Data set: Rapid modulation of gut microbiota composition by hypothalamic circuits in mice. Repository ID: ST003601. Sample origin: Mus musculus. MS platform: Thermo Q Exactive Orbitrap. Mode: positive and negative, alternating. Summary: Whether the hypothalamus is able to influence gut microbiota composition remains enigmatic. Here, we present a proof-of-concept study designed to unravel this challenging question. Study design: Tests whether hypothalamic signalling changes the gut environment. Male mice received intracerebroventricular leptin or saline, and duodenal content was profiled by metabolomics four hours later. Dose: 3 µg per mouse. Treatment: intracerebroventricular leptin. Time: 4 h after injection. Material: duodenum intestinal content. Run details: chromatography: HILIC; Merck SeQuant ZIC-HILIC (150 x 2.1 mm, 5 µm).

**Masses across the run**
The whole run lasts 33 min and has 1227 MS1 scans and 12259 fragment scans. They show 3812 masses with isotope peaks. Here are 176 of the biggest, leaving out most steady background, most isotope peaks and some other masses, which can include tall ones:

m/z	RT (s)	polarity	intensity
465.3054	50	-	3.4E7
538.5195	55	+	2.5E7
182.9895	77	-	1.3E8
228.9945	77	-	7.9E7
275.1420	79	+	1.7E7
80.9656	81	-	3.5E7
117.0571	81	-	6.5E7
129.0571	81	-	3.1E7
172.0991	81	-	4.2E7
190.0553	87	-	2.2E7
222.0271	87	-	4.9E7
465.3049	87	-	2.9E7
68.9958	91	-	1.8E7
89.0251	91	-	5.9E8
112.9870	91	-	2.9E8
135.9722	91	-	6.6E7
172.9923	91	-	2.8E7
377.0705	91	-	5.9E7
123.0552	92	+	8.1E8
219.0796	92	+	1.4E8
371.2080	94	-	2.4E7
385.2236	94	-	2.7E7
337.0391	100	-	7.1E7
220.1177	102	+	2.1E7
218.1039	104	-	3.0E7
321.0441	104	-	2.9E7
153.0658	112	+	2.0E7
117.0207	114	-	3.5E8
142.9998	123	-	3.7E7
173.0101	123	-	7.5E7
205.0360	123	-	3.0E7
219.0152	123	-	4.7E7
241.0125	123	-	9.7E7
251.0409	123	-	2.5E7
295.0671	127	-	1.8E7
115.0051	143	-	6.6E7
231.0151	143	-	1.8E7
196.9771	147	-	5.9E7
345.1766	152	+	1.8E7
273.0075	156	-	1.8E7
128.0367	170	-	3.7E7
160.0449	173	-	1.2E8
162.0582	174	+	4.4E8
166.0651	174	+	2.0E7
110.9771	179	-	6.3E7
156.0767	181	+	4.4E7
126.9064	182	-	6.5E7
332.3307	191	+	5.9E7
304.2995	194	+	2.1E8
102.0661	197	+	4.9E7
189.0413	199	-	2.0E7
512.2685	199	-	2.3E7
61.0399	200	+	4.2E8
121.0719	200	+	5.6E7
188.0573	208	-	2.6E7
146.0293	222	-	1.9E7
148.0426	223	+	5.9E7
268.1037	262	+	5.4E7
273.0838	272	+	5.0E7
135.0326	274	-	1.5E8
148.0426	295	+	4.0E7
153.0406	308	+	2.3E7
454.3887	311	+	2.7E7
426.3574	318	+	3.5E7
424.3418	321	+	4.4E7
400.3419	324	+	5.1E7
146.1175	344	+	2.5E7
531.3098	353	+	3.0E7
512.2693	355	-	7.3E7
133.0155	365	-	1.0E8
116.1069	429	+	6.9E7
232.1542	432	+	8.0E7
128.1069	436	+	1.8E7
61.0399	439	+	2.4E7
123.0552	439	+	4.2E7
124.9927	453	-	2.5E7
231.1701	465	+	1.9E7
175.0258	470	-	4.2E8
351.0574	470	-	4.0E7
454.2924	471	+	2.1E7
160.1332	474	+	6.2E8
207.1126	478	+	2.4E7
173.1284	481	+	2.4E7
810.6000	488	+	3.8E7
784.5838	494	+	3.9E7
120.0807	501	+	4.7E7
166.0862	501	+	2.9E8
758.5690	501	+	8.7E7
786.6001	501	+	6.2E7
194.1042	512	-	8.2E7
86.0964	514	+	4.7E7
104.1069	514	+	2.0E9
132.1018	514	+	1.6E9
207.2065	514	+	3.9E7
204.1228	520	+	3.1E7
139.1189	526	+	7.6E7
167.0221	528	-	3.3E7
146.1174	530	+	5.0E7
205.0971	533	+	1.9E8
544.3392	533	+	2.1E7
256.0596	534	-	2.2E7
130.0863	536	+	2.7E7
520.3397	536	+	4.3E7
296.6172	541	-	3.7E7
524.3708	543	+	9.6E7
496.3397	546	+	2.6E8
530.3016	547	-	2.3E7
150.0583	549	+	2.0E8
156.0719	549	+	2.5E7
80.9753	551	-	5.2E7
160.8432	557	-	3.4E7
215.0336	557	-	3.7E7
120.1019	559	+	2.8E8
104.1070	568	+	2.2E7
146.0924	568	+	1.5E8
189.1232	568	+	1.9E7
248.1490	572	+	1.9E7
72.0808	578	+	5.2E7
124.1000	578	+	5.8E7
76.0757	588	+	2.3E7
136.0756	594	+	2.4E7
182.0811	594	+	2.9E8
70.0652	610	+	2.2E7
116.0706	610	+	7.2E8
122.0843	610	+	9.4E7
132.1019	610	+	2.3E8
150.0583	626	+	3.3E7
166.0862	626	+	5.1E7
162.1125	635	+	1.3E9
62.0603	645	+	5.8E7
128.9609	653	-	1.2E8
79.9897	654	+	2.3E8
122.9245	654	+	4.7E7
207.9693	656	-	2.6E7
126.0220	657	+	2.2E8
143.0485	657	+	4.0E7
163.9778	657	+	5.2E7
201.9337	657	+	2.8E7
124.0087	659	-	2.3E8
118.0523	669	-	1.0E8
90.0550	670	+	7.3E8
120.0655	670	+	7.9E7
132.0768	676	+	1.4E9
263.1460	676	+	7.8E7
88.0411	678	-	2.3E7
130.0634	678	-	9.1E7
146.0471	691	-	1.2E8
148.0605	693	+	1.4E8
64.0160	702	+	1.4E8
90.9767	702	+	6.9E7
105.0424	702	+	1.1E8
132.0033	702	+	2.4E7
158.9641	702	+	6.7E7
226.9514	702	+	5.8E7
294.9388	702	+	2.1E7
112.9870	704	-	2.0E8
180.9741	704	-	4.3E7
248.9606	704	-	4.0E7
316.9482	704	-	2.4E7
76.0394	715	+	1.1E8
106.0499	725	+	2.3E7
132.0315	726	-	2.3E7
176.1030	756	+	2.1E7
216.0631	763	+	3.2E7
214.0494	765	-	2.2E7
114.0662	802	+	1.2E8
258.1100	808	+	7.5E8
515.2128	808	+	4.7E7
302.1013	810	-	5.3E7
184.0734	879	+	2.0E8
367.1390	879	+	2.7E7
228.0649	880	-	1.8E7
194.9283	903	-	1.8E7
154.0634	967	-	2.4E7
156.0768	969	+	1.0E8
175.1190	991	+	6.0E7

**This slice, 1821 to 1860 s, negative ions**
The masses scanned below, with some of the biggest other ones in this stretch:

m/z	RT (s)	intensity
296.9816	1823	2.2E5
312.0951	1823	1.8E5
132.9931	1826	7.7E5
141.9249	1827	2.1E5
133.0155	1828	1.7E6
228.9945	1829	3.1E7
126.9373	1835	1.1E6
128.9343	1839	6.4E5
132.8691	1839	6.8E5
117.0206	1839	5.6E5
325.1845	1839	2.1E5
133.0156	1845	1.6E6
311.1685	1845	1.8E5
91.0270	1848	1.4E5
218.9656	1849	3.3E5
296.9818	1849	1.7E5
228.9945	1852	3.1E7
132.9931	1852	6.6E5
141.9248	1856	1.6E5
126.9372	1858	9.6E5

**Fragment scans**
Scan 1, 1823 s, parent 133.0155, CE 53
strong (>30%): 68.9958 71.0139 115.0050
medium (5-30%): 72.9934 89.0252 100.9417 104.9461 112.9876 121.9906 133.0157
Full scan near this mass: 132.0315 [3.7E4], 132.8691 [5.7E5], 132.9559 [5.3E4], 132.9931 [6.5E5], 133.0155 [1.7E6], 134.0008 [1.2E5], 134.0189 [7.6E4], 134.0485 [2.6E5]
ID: Best ion formula, uncertain: C5HN4O-. This scan alone may not settle the call.

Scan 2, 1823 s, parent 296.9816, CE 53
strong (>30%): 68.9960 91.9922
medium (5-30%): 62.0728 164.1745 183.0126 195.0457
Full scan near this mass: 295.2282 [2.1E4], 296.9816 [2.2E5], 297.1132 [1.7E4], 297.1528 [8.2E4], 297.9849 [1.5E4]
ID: Best ion formula, uncertain: C5H4F6NaO6-. This ion alone may not settle the call. (p = 0.89)

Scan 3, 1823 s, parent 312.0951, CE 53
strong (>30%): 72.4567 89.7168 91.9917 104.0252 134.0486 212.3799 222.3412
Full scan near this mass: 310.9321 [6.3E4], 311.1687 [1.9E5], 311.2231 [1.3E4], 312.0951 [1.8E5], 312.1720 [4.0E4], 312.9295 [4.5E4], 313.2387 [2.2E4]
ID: Best ion formula, uncertain: C11H14N5O6-. This scan alone may not settle the call.

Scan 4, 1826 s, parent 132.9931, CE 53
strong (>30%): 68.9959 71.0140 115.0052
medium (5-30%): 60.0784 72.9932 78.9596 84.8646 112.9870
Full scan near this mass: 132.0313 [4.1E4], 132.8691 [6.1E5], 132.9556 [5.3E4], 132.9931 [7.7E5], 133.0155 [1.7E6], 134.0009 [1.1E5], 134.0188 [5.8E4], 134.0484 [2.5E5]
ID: Small ions: 71.0140 C3H3O2-. The spectrum may be mixed.

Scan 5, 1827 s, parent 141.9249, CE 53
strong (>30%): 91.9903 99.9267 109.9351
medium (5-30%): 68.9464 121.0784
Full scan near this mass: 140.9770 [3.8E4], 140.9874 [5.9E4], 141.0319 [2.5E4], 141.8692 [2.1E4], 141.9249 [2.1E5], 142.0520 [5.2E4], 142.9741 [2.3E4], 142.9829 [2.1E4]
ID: Likely inorganic or metal-containing ion. (p = 0.65)

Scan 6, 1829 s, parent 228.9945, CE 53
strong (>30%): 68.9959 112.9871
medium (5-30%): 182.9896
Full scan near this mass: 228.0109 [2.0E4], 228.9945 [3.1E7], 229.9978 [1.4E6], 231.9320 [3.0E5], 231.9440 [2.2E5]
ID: Best ion formula, uncertain: C4H3F6O4-. (p = 0.84).
Assigned peaks: 182.9896 C3HF6O2- | 68.9959 CF3-

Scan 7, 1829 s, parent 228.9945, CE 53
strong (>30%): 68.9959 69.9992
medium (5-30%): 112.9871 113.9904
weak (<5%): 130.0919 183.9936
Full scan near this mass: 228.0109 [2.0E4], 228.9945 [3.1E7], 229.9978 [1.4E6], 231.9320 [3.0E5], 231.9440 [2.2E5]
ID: The ion is C4H3F6O4-. (p = 0.97). Class: Organooxygen compounds. This scan alone may not settle the call.
Assigned peaks: 68.9959 CF3-

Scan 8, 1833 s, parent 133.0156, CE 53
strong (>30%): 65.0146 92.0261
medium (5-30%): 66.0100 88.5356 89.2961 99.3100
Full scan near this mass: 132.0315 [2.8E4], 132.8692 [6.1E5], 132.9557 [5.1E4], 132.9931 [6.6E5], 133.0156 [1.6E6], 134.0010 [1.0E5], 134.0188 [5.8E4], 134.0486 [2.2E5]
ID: Best ion formula, uncertain: C5HN4O-. Much of the strong signal is not assigned to this ion.

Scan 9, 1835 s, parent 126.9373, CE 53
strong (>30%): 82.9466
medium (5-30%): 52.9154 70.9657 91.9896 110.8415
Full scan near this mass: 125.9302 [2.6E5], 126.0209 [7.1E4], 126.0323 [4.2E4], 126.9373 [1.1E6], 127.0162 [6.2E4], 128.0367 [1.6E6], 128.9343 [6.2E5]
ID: Likely inorganic or metal-containing ion. (p = 0.65)

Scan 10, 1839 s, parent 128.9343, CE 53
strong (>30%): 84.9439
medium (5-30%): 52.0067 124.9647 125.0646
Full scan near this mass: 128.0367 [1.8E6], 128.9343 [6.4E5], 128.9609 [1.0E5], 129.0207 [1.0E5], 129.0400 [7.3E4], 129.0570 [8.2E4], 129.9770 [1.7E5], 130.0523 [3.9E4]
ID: Likely inorganic or metal-containing ion. (p = 0.65)

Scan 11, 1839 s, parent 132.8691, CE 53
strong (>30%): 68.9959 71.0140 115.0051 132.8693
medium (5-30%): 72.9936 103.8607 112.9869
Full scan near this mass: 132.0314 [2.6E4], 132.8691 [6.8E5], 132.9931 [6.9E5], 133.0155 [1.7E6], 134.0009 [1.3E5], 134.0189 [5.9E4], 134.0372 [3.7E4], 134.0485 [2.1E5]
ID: Not annotated. The spectrum may be mixed.

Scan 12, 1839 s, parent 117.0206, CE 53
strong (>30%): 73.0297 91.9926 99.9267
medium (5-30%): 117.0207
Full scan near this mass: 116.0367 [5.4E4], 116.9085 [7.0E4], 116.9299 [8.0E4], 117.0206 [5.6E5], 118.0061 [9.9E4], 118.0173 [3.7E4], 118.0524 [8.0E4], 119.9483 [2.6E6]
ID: Likely inorganic or metal-containing ion. This scan alone may not settle the call. (p = 0.78)

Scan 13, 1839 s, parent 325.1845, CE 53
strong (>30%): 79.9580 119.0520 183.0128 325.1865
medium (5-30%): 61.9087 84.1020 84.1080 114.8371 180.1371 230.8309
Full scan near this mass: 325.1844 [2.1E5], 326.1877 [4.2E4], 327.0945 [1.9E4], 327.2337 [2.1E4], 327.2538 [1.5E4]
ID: The ion is C18H29O3S-. This scan alone may not settle the call.

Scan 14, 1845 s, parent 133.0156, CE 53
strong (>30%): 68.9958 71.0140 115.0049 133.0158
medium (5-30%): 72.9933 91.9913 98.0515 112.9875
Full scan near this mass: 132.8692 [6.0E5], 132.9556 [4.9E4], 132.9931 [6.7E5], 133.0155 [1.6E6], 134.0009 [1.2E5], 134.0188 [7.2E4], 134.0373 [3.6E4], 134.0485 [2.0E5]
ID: Best ion formula, uncertain: C5HN4O-. This scan alone may not settle the call. Much of the strong signal is not assigned to this ion.

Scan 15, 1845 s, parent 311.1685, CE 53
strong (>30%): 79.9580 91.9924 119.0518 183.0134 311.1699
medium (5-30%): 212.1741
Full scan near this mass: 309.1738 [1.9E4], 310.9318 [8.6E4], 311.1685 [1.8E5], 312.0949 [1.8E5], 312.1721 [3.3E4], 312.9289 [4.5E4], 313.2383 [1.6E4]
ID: The ion is C17H27O3S-. This scan alone may not settle the call.

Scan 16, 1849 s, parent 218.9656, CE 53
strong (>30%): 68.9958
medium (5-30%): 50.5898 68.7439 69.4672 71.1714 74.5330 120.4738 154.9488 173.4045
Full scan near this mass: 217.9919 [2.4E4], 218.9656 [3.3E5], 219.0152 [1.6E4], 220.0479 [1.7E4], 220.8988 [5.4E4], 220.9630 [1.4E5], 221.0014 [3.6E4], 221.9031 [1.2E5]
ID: Best ion formula, uncertain: C3H2ClF6O2-. This scan alone may not settle the call. Much of the strong signal is not assigned to this ion.

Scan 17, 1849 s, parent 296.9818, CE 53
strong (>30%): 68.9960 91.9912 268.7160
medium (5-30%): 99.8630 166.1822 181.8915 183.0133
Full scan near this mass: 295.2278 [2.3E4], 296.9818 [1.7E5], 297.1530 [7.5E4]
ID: Best ion formula, uncertain: C5H4F6NaO6-. This ion alone may not settle the call. (p = 0.74)

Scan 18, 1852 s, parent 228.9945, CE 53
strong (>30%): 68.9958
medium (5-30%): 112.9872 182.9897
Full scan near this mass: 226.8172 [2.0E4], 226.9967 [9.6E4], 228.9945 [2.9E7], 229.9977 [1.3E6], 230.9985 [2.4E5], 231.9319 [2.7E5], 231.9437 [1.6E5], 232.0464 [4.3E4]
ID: Best ion formula, uncertain: C4H3F6O4-. (p = 0.84).
Assigned peaks: 182.9897 C3HF6O2- | 68.9958 CF3-

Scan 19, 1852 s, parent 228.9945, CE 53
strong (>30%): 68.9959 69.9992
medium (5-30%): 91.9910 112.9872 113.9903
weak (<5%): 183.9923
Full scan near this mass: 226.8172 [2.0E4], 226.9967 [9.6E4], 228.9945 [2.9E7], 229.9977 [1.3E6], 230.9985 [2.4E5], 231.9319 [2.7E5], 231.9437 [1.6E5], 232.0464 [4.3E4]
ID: The ion is C4H3F6O4-. (p = 0.97). Class: Organooxygen compounds. This scan alone may not settle the call.
Assigned peaks: 68.9959 CF3-

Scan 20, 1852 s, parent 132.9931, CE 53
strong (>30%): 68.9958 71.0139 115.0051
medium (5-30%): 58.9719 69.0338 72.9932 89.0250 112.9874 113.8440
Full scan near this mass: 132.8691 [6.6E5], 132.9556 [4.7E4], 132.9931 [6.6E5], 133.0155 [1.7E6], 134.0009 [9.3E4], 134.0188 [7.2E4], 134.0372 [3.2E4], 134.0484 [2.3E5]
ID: Small ions: 71.0139 C3H3O2-. The spectrum may be mixed.

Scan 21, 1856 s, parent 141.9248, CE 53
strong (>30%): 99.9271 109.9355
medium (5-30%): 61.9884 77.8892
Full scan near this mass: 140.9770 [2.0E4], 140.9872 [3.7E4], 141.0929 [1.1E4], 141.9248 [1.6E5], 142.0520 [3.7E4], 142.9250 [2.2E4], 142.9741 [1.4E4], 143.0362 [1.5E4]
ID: Likely inorganic or metal-containing ion. This scan alone may not settle the call. (p = 0.78)

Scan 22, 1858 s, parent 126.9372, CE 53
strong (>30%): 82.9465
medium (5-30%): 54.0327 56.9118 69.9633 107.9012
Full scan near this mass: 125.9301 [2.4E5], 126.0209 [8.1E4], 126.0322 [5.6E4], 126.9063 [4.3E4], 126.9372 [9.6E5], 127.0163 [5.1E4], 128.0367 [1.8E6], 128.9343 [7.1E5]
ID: Likely inorganic or metal-containing ion. (p = 0.65)

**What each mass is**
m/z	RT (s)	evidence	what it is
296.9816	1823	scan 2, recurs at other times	tentatively C5H4F6NaO6- (perhaps background, or a peak's tail)
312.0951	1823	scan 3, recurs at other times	tentatively C11H14N5O6- (perhaps background, or a peak's tail)
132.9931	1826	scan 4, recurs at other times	unlabelled (perhaps background, or a peak's tail)
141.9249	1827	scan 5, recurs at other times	probably an inorganic or metal-containing ion (perhaps background, or a peak's tail)
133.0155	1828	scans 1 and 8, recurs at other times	tentatively C5HN4O- (perhaps background, or a peak's tail)
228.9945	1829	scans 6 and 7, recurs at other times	tentatively C4H3F6O4- (perhaps background, or a peak's tail)
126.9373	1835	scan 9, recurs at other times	probably an inorganic or metal-containing ion (perhaps background, or a peak's tail)
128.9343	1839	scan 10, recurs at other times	probably an inorganic or metal-containing ion (perhaps background, or a peak's tail)
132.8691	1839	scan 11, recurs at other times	unlabelled (perhaps background, or a peak's tail)
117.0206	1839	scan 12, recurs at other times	probably an inorganic or metal-containing ion (perhaps background, or a peak's tail)
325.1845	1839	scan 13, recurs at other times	probably C18H29O3S- (perhaps background, or a peak's tail)
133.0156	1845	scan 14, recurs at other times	tentatively C5HN4O- (the spectrum may be mixed) (perhaps background, or a peak's tail)
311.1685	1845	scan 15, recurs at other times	probably C17H27O3S- (perhaps background, or a peak's tail)
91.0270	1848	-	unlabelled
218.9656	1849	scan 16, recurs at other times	tentatively C3H2ClF6O2- (the spectrum may be mixed) (perhaps background, or a peak's tail)
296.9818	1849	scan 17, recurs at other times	tentatively C5H4F6NaO6- (perhaps background, or a peak's tail)
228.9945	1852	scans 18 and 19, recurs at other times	tentatively C4H3F6O4- (perhaps background, or a peak's tail)
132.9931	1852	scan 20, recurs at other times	unlabelled (perhaps background, or a peak's tail)
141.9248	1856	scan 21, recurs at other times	probably an inorganic or metal-containing ion (perhaps background, or a peak's tail)
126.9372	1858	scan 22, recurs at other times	probably an inorganic or metal-containing ion (perhaps background, or a peak's tail)